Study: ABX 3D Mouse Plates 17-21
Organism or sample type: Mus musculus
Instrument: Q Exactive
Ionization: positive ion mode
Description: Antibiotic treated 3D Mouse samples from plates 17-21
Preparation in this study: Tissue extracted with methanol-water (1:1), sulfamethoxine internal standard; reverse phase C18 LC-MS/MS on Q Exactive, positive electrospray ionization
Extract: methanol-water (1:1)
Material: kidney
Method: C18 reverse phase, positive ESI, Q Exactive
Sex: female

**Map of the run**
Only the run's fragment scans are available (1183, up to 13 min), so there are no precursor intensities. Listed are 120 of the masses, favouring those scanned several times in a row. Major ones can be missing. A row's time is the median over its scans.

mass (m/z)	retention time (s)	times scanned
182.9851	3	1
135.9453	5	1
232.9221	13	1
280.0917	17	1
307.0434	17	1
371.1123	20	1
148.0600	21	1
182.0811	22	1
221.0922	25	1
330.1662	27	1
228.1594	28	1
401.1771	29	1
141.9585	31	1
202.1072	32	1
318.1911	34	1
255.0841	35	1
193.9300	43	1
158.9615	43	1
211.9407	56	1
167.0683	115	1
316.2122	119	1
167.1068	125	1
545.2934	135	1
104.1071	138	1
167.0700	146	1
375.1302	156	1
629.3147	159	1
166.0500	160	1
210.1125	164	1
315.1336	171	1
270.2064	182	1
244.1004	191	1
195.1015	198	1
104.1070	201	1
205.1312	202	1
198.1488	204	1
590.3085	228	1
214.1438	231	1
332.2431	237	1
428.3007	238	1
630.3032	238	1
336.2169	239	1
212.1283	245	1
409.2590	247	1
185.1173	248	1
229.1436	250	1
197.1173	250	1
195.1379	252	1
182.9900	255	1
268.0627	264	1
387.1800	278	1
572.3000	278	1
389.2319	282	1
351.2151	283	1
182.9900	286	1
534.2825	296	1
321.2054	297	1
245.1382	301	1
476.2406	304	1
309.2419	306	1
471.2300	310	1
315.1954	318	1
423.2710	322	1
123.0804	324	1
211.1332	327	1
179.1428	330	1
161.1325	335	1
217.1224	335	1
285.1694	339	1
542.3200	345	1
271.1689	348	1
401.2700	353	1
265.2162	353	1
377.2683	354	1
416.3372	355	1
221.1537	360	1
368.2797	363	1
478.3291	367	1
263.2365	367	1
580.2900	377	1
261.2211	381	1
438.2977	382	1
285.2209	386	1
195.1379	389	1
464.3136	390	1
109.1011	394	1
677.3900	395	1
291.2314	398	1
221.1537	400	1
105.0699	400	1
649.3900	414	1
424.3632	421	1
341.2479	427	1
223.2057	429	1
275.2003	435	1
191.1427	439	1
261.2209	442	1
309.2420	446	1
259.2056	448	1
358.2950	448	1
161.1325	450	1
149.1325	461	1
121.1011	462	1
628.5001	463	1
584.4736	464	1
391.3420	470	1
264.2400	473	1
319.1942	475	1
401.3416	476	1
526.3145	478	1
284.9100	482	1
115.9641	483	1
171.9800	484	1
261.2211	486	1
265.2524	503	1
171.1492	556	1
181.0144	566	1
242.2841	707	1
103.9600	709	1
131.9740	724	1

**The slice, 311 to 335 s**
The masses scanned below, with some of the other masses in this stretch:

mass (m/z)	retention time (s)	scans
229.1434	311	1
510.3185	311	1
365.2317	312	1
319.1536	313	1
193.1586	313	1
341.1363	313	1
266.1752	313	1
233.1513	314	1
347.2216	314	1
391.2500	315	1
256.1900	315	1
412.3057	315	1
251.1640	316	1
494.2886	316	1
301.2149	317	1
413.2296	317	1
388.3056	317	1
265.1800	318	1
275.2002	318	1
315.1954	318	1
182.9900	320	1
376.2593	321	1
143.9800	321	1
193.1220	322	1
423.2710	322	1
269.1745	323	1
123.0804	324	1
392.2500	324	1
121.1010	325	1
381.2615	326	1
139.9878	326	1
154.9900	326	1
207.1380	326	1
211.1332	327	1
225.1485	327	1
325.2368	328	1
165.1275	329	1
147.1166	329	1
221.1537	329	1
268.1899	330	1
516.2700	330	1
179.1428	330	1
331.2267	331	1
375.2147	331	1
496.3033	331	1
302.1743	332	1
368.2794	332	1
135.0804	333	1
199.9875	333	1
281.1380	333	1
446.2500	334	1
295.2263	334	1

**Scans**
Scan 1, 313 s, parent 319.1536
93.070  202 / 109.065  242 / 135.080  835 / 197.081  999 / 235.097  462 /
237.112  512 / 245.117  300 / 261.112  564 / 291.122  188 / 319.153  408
Ion C18H23O5+, likely [M+H]+ of C18H22O5; structure open.
Fragment ions: m/z 319.153 C18H23O5+ precursor | m/z 291.122 C16H19O5+ loss of C2H4 | m/z 261.112 C15H17O4+ loss of C3H6O | m/z 245.117 C15H17O3+ loss of C3H6O2 | m/z 237.112 C13H17O4+ loss of C5H6O | m/z 235.097 C13H15O4+ loss of C5H8O | m/z 197.081 C10H13O4+ | m/z 135.080 C9H11O+ | m/z 109.065 C7H9O+ | m/z 93.070 C7H9+

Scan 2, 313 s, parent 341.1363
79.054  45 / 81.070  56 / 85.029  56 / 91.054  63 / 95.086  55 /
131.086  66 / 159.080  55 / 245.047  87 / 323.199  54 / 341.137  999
Appears at about the same time as scan 1, and together they fit one molecule, C18H22O5, as [M+H]+ there and [M+Na]+ here. The ion is then C18H22NaO5+.
Fragment ions: m/z 341.137 C18H22NaO5+ precursor | m/z 159.080 C11H11O+ | m/z 131.086 C10H11+ | m/z 95.086 C7H11+ | m/z 91.054 C7H7+ | m/z 85.029 C4H5O2+ | m/z 81.070 C6H9+ | m/z 79.054 C6H7+

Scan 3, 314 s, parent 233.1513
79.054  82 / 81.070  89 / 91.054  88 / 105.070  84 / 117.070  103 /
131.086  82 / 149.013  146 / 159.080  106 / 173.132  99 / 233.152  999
Best ion formula, uncertain: C13H22NaO2+. This ion alone may not settle the call.
Fragment ions: m/z 233.152 C13H22NaO2+ precursor | m/z 173.132 C13H17+ | m/z 131.086 C10H11+ | m/z 117.070 C9H9+ | m/z 105.070 C8H9+ | m/z 91.054 C7H7+ | m/z 81.070 C6H9+ | m/z 79.054 C6H7+

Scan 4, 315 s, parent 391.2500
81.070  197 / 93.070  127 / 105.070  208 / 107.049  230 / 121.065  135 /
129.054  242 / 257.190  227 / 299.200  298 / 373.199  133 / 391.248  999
Best ion formula, uncertain: C23H35O5+.
Fragment ions: m/z 391.248 C23H35O5+ precursor | m/z 299.200 C20H27O2+ loss of C3H8O3 | m/z 257.190 C18H25O+ | m/z 129.054 C6H9O3+ | m/z 121.065 C8H9O+ | m/z 107.049 C7H7O+ | m/z 105.070 C8H9+ | m/z 93.070 C7H9+ | m/z 81.070 C6H9+
Candidates, with the chance of each: 7% CCCCCC(O)C=CC1C=CC(=O)C1CC=CCCCC(=O)OC(CO)CO as [M+H-H2O]+ | 4% CCCCCC(O)C=CC1C2CC(OO2)C1CC=CCCCC(=O)OCC(O)CO as [M+H-2H2O]+ | 4% CCCCCC(O)C=CC1C(=O)C=CC1CC=CCCCC(=O)OC(CO)CO as [M+H-H2O]+ | 85% something else

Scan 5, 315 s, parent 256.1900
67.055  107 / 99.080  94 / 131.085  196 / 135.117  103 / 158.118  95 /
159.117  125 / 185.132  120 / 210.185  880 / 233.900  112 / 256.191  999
Ion C14H26NO3+, likely [M+H]+ of C14H25NO3; structure open.
Fragment ions: m/z 256.191 C14H26NO3+ precursor | m/z 210.185 C13H24NO+ loss of CH2O2 | m/z 185.132 C14H17+ | m/z 159.117 C12H15+ | m/z 158.118 C8H16NO2+ loss of C6H10O | m/z 135.117 C10H15+ | m/z 131.085 C10H11+ | m/z 99.080 C6H11O+ | m/z 67.055 C5H7+

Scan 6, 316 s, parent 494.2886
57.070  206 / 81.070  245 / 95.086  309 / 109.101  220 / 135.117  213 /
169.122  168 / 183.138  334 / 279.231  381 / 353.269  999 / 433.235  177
The ion is C23H45NO8P+.
Fragment ions: m/z 433.235 C21H38O7P+ loss of C2H7NO | m/z 353.269 C21H37O4+ | m/z 279.231 C18H31O2+ | m/z 183.138 C11H19O2+ | m/z 169.122 C10H17O2+ | m/z 135.117 C10H15+ | m/z 109.101 C8H13+ | m/z 95.086 C7H11+ | m/z 81.070 C6H9+ | m/z 57.070 C4H9+

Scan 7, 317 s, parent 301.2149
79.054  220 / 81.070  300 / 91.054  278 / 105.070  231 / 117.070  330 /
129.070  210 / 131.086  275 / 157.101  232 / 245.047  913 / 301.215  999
Best ion formula, uncertain: C20H29O2+. A better scan would help confirm this.
Fragment ions: m/z 301.215 C20H29O2+ precursor | m/z 157.101 C12H13+ | m/z 131.086 C10H11+ | m/z 129.070 C10H9+ | m/z 117.070 C9H9+ | m/z 105.070 C8H9+ | m/z 91.054 C7H7+ | m/z 81.070 C6H9+ | m/z 79.054 C6H7+
Candidates, with the chance of each: 20% Etynodiol, C#CC1(O)CCC2C3CCC4=CC(O)CCC4C3CCC21C as [M+H]+ | 3% Prostaglandin A1, CCCCCC(O)C=CC1C=CC(=O)C1CCCCCCC(=O)O as [M+H-2H2O]+ | 77% something else

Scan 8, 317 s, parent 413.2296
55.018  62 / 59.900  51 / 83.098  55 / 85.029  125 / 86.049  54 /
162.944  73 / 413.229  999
Best ion formula, uncertain: C23H34NaO5+. This ion alone may not settle the call.

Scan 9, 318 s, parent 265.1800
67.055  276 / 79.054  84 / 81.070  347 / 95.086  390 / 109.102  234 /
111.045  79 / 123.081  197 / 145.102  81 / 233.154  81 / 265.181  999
The ion is C16H25O3+.
Fragment ions: m/z 265.181 C16H25O3+ precursor | m/z 233.154 C15H21O2+ loss of CH4O | m/z 145.102 C11H13+ | m/z 123.081 C8H11O+ | m/z 111.045 C6H7O2+ | m/z 109.102 C8H13+ | m/z 95.086 C7H11+ | m/z 81.070 C6H9+ | m/z 79.054 C6H7+ | m/z 67.055 C5H7+

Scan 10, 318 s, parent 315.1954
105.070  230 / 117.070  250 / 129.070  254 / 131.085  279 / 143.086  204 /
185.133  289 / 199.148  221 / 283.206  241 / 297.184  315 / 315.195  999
The ion is C20H27O3+.
Fragment ions: m/z 315.195 C20H27O3+ precursor | m/z 297.184 C20H25O2+ loss of H2O | m/z 199.148 C15H19+ | m/z 185.133 C14H17+ | m/z 143.086 C11H11+ | m/z 131.085 C10H11+ | m/z 129.070 C10H9+ | m/z 117.070 C9H9+ | m/z 105.070 C8H9+

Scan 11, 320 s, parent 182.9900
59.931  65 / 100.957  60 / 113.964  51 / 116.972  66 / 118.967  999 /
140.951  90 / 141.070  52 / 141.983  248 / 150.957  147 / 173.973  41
Likely inorganic or metal-containing ion.

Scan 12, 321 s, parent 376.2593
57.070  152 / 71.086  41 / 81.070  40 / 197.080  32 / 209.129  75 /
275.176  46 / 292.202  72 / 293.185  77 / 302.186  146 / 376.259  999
Tentatively CC(C)(C)C(=O)Nc1cc(NC(=O)C(C)(C)C)cc(NC(=O)C(C)(C)C)c1 (C21H33N3O3, [M+H]+).
Fragment ions: m/z 376.259 C21H34N3O3+ precursor | m/z 302.186 C17H24N3O2+ loss of C4H10O | m/z 293.185 C16H25N2O3+ loss of C5H9N | m/z 292.202 C16H26N3O2+ loss of C5H8O | m/z 275.176 C16H23N2O2+ | m/z 209.129 C11H17N2O2+ | m/z 197.080 C8H11N3O3+• | m/z 81.070 C6H9+ | m/z 71.086 C5H11+ | m/z 57.070 C4H9+
Candidates for C21H33N3O3 [M+H]+, with the chance of each: 56% CC(C)(C)C(=O)Nc1cc(NC(=O)C(C)(C)C)cc(NC(=O)C(C)(C)C)c1 | 4% CC(C)(C)C(=O)Nc1cccc(NC(=O)C(C)(C)C)c1NC(=O)C(C)(C)C | 40% something else

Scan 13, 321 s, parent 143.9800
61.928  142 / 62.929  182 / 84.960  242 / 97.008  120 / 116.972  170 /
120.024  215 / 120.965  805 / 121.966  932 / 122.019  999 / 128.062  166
Likely inorganic or metal-containing ion.

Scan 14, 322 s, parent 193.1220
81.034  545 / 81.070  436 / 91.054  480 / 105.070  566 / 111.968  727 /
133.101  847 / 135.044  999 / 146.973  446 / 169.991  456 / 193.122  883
[M+H-H2O]+ of C12H18O3; a weak lead is Jasmonic acid, CCC=CCC1C(=O)CCC1CC(=O)O or something close to it.
Fragment ions: m/z 193.122 C12H17O2+ precursor | m/z 135.044 C8H7O2+ loss of C4H10 | m/z 133.101 C10H13+ loss of C2H4O2 | m/z 105.070 C8H9+ loss of C4H8O2 | m/z 91.054 C7H7+ | m/z 81.070 C6H9+ | m/z 81.034 C5H5O+
Candidates for C12H18O3 [M+H-H2O]+, with the chance of each: 13% Jasmonic acid, CCC=CCC1C(=O)CCC1CC(=O)O | 87% something else

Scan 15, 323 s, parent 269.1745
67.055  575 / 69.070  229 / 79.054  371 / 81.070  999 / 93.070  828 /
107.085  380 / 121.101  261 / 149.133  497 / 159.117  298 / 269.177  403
The ion is C15H25O4+.
Fragment ions: m/z 269.177 C15H25O4+ precursor | m/z 159.117 C12H15+ | m/z 149.133 C11H17+ | m/z 121.101 C9H13+ | m/z 107.085 C8H11+ | m/z 93.070 C7H9+ | m/z 81.070 C6H9+ | m/z 79.054 C6H7+ | m/z 69.070 C5H9+ | m/z 67.055 C5H7+

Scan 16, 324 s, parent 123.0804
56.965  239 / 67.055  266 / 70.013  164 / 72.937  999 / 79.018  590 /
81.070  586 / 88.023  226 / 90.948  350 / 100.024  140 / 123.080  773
The ion is C8H11O+. May be an in-source fragment.

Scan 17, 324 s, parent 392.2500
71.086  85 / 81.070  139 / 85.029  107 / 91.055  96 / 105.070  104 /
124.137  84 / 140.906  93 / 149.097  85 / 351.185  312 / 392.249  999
Low-mass fragments fit 105.070 C8H9+, 91.055 C7H7+, 85.029 C4H5O2+, 81.070 C6H9+. Commonly read as 91.055 (benzyl or tropylium), though other structures fit. No formula scored well. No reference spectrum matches.

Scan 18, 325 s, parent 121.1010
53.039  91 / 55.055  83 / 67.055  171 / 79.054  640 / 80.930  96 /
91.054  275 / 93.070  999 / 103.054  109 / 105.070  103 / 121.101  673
The ion is C9H13+.
Fragment ions: m/z 121.101 C9H13+ precursor | m/z 105.070 C8H9+ loss of CH4 | m/z 93.070 C7H9+ loss of C2H4 | m/z 91.054 C7H7+ loss of C2H6 | m/z 79.054 C6H7+ loss of C3H6 | m/z 67.055 C5H7+ loss of C4H6 | m/z 55.055 C4H7+ loss of C5H6 | m/z 53.039 C4H5+ loss of C5H8

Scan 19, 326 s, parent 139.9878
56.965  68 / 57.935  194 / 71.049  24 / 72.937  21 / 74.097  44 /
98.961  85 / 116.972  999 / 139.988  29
Likely inorganic or metal-containing ion. A better scan would help confirm this.

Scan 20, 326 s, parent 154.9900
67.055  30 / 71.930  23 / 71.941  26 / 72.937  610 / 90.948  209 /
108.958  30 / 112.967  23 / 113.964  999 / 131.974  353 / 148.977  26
Likely inorganic or metal-containing ion.

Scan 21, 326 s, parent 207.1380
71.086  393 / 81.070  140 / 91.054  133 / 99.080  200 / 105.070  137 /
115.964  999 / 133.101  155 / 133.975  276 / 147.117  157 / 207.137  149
Best ion formula, uncertain: C13H19O2+.
Fragment ions: m/z 207.137 C13H19O2+ precursor | m/z 147.117 C11H15+ loss of C2H4O2 | m/z 133.101 C10H13+ loss of C3H6O2 | m/z 105.070 C8H9+ | m/z 99.080 C6H11O+ | m/z 91.054 C7H7+ | m/z 81.070 C6H9+ | m/z 71.086 C5H11+

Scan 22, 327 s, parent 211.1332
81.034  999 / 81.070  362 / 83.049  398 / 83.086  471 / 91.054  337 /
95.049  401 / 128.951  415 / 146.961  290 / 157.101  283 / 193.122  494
Comes out with scan 14, and the two masses fit one molecule, C12H18O3, as [M+H-H2O]+ there and [M+H]+ here. The ion is then C12H19O3+.
Fragment ions: m/z 193.122 C12H17O2+ loss of H2O | m/z 157.101 C12H13+ loss of 3 H2O | m/z 95.049 C6H7O+ | m/z 91.054 C7H7+ | m/z 83.086 C6H11+ | m/z 83.049 C5H7O+ | m/z 81.070 C6H9+ | m/z 81.034 C5H5O+

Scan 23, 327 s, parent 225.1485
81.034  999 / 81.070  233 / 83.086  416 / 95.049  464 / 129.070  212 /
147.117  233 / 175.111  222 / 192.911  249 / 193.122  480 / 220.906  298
Ion C13H21O3+, likely [M+H]+ of C13H20O3; structure open.
Fragment ions: m/z 193.122 C12H17O2+ loss of CH4O | m/z 175.111 C12H15O+ | m/z 147.117 C11H15+ loss of C2H6O3 | m/z 129.070 C10H9+ | m/z 95.049 C6H7O+ | m/z 83.086 C6H11+ | m/z 81.070 C6H9+ | m/z 81.034 C5H5O+
Candidates for C13H20O3 [M+H]+, with the chance of each: 28% methyl 8-(furan-2-yl)octanoate, COC(=O)CCCCCCCc1ccco1 | 4% 1-(furan-2-yl)-6-methoxy-6-methylheptan-3-one, COC(C)(C)CCC(=O)CCc1ccco1 | 68% something else

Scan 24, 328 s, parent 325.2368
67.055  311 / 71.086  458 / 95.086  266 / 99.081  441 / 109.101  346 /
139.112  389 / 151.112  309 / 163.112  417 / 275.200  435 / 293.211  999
A weak lead: FA 18:3;O2 methyl ester, C19H32O4, [M+H]+.
Fragment ions: m/z 293.211 C18H29O3+ loss of CH4O | m/z 275.200 C18H27O2+ | m/z 163.112 C11H15O+ | m/z 151.112 C10H15O+ | m/z 139.112 C9H15O+ | m/z 109.101 C8H13+ | m/z 99.081 C6H11O+ | m/z 95.086 C7H11+ | m/z 71.086 C5H11+ | m/z 67.055 C5H7+

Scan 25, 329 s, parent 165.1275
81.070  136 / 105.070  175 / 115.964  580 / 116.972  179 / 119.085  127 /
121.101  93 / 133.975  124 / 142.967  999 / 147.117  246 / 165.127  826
The ion is C11H17O+. Much of the strong signal is not assigned to this ion.

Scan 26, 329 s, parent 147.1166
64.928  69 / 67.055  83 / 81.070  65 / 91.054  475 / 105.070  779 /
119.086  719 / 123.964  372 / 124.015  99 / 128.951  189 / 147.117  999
The ion is C11H15+.
Fragment ions: m/z 147.117 C11H15+ precursor | m/z 119.086 C9H11+ loss of C2H4 | m/z 105.070 C8H9+ loss of C3H6 | m/z 91.054 C7H7+ loss of C4H8 | m/z 81.070 C6H9+ loss of C5H6 | m/z 67.055 C5H7+ loss of C6H8

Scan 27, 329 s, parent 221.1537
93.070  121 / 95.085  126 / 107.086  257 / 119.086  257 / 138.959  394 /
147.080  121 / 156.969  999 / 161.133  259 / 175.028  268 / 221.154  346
The ion is C14H21O2+.
Fragment ions: m/z 221.154 C14H21O2+ precursor | m/z 161.133 C12H17+ loss of C2H4O2 | m/z 147.080 C10H11O+ loss of C4H10O | m/z 119.086 C9H11+ | m/z 107.086 C8H11+ | m/z 95.085 C7H11+ | m/z 93.070 C7H9+
Candidates for C14H20O2 [M+H]+, with the chance of each: 5% (4-methyl-8-methylidene-2-adamantyl) acetate, C=C1C2CC3CC1C(OC(C)=O)C(C2)C3C | 5% 2-[3]-ladderane ethanoic acid, O=C(O)CC1CCC2C(C1)C1C3CCC3C21 | 90% something else

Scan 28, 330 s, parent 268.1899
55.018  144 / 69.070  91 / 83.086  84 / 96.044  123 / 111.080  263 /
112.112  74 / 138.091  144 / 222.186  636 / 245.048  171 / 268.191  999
Ion C15H26NO3+, likely [M+H]+ of C15H25NO3; structure open. Class: Carboxylic acids and derivatives.
Fragment ions: m/z 268.191 C15H26NO3+ precursor | m/z 222.186 C14H24NO+ loss of CH2O2 | m/z 138.091 C8H12NO+ | m/z 112.112 C7H14N+ | m/z 111.080 C7H11O+ | m/z 96.044 C5H6NO+ | m/z 83.086 C6H11+ | m/z 69.070 C5H9+ | m/z 55.018 C3H3O+

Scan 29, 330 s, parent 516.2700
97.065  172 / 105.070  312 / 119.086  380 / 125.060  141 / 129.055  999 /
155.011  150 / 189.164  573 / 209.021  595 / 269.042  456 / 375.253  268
A weak lead: LPE 20:5;O, C25H42NO8P, [M+H]+.
Fragment ions: m/z 375.253 C23H35O4+ | m/z 269.042 C8H14O8P+ | m/z 209.021 C6H10O6P+ | m/z 189.164 C14H21+ | m/z 155.011 C3H8O5P+ | m/z 129.055 C6H9O3+ | m/z 125.060 C7H9O2+ | m/z 119.086 C9H11+ | m/z 105.070 C8H9+ | m/z 97.065 C6H9O+

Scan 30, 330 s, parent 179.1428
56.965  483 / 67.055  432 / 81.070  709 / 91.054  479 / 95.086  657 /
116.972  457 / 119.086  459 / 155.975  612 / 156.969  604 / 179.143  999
The ion is C12H19O+.
Fragment ions: m/z 179.143 C12H19O+ precursor | m/z 119.086 C9H11+ loss of C3H8O | m/z 95.086 C7H11+ loss of C5H8O | m/z 91.054 C7H7+ loss of C5H12O | m/z 81.070 C6H9+ loss of C6H10O | m/z 67.055 C5H7+

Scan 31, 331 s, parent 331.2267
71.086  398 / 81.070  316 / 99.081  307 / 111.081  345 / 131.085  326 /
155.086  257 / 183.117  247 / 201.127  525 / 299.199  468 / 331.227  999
The ion is C21H31O3+.
Fragment ions: m/z 331.227 C21H31O3+ precursor | m/z 201.127 C14H17O+ | m/z 183.117 C14H15+ | m/z 155.086 C12H11+ | m/z 131.085 C10H11+ | m/z 111.081 C7H11O+ | m/z 99.081 C6H11O+ | m/z 81.070 C6H9+ | m/z 71.086 C5H11+

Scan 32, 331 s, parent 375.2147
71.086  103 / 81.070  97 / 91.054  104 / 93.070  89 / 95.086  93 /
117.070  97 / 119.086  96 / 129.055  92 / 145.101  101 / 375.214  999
The ion is C20H32NaO5+. A better scan would help confirm this.
Fragment ions: m/z 375.214 C20H32NaO5+ precursor | m/z 145.101 C11H13+ | m/z 129.055 C6H9O3+ | m/z 119.086 C9H11+ | m/z 117.070 C9H9+ | m/z 95.086 C7H11+ | m/z 93.070 C7H9+ | m/z 91.054 C7H7+ | m/z 81.070 C6H9+ | m/z 71.086 C5H11+
Candidates for C20H32O5 [M+Na]+, with the chance of each: 21% Thromboxane A2, CCCCCC(O)C=CC1OC2CC(O2)C1CC=CCCCC(=O)O | 3% Levuglandin D2, CCCCCC(O)C=CC(C(C)=O)C(C=O)CC=CCCCC(=O)O | 3% CCCCCC=CC=CC1CC(C(O)CC=CCCCC(=O)O)OO1 | 73% something else

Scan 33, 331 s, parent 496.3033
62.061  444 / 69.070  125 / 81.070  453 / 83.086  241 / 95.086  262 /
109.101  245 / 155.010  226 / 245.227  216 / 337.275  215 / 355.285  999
The ion is C23H47NO8P+. Class: Glycerophospholipids.
Fragment ions: m/z 355.285 C21H39O4+ | m/z 337.275 C21H37O3+ | m/z 245.227 C18H29+ | m/z 155.010 C3H8O5P+ | m/z 109.101 C8H13+ | m/z 95.086 C7H11+ | m/z 83.086 C6H11+ | m/z 81.070 C6H9+ | m/z 69.070 C5H9+ | m/z 62.061 C2H8NO+

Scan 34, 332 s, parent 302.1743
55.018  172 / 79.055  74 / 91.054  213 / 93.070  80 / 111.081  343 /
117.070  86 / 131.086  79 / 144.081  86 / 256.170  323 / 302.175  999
The ion is C18H24NO3+. A better scan would help confirm this.
Fragment ions: m/z 302.175 C18H24NO3+ precursor | m/z 256.170 C17H22NO+ loss of CH2O2 | m/z 144.081 C10H10N+ | m/z 131.086 C10H11+ | m/z 117.070 C9H9+ | m/z 111.081 C7H11O+ | m/z 93.070 C7H9+ | m/z 91.054 C7H7+ | m/z 79.055 C6H7+ | m/z 55.018 C3H3O+

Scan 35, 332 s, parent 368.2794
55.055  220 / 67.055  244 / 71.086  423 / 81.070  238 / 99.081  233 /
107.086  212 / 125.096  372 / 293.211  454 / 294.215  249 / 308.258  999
The ion is C21H38NO4+.
Fragment ions: m/z 308.258 C19H34NO2+ loss of C2H4O2 | m/z 293.211 C18H29O3+ loss of C3H9NO | m/z 125.096 C8H13O+ | m/z 107.086 C8H11+ | m/z 99.081 C6H11O+ | m/z 81.070 C6H9+ | m/z 71.086 C5H11+ | m/z 67.055 C5H7+ | m/z 55.055 C4H7+

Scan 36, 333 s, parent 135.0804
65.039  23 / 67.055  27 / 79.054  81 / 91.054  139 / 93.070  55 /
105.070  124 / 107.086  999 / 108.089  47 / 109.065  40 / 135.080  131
The ion is C9H11O+.
Fragment ions: m/z 135.080 C9H11O+ precursor | m/z 107.086 C8H11+ loss of CO | m/z 105.070 C8H9+ loss of CH2O | m/z 93.070 C7H9+ loss of C2H2O | m/z 91.054 C7H7+ loss of C2H4O | m/z 79.054 C6H7+ loss of C3H4O

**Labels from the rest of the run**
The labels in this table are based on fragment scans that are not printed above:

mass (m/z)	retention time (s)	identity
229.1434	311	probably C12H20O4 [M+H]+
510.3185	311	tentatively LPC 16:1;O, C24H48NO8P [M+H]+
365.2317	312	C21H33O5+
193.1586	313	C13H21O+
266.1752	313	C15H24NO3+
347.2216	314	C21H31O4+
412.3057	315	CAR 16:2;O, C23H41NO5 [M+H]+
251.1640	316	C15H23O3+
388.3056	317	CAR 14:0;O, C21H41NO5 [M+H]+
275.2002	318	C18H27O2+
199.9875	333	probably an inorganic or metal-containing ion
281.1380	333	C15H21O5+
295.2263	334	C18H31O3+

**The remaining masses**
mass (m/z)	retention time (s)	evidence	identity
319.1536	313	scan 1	probably C18H22O5 [M+H]+
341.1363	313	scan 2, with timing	probably [M+Na]+ of the molecule that gives 319.1536 (C18H22O5)
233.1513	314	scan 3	tentatively C13H22NaO2+
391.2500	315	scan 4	tentatively C23H35O5+
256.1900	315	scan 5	probably C14H25NO3 [M+H]+
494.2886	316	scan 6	C23H45NO8P+
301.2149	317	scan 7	tentatively C20H29O2+
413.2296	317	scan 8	tentatively C23H34NaO5+
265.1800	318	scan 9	C16H25O3+
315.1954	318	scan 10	C20H27O3+
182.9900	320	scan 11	probably an inorganic or metal-containing ion
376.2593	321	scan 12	tentatively CC(C)(C)C(=O)Nc1cc(NC(=O)C(C)(C)C)cc(NC(=O)C(C)(C)C)c1, C21H33N3O3 [M+H]+, usually a lab contaminant
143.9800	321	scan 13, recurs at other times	probably an inorganic or metal-containing ion (perhaps background, or a peak's tail)
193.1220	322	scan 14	tentatively Jasmonic acid or an isomer, C12H18O3 [M+H-H2O]+
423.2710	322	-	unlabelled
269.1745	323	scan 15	C15H25O4+
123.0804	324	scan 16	probably C8H11O+
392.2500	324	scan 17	unlabelled
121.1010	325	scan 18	C9H13+
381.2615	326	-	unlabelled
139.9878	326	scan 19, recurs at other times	probably an inorganic or metal-containing ion (perhaps background, or a peak's tail)
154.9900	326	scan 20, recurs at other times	probably an inorganic or metal-containing ion (perhaps background, or a peak's tail)
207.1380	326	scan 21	tentatively C13H19O2+
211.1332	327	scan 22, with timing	probably [M+H]+ of the molecule that gives 193.1220 (tentatively Jasmonic acid or an isomer)
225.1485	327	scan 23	probably C13H20O3 [M+H]+
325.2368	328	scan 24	tentatively FA 18:3;O2 methyl ester, C19H32O4 [M+H]+
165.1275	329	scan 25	probably C11H17O+ (the spectrum may be mixed)
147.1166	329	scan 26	C11H15+
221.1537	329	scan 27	C14H21O2+
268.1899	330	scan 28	probably C15H25NO3 [M+H]+
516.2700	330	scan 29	tentatively LPE 20:5;O, C25H42NO8P [M+H]+
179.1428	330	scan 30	C12H19O+
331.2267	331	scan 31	C21H31O3+
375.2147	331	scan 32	probably C20H32NaO5+
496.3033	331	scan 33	C23H47NO8P+
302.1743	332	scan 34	probably C18H24NO3+
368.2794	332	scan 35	C21H38NO4+
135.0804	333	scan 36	C9H11O+
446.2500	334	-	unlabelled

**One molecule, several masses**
- At 313 s, 2 masses probably come from one molecule, C18H22O5: 319.1536 [M+H]+ and 341.1363 [M+Na]+.
- At 322 s, 2 masses probably come from one molecule, tentatively Jasmonic acid or an isomer (C12H18O3): 193.1220 [M+H-H2O]+ and 211.1332 [M+H]+.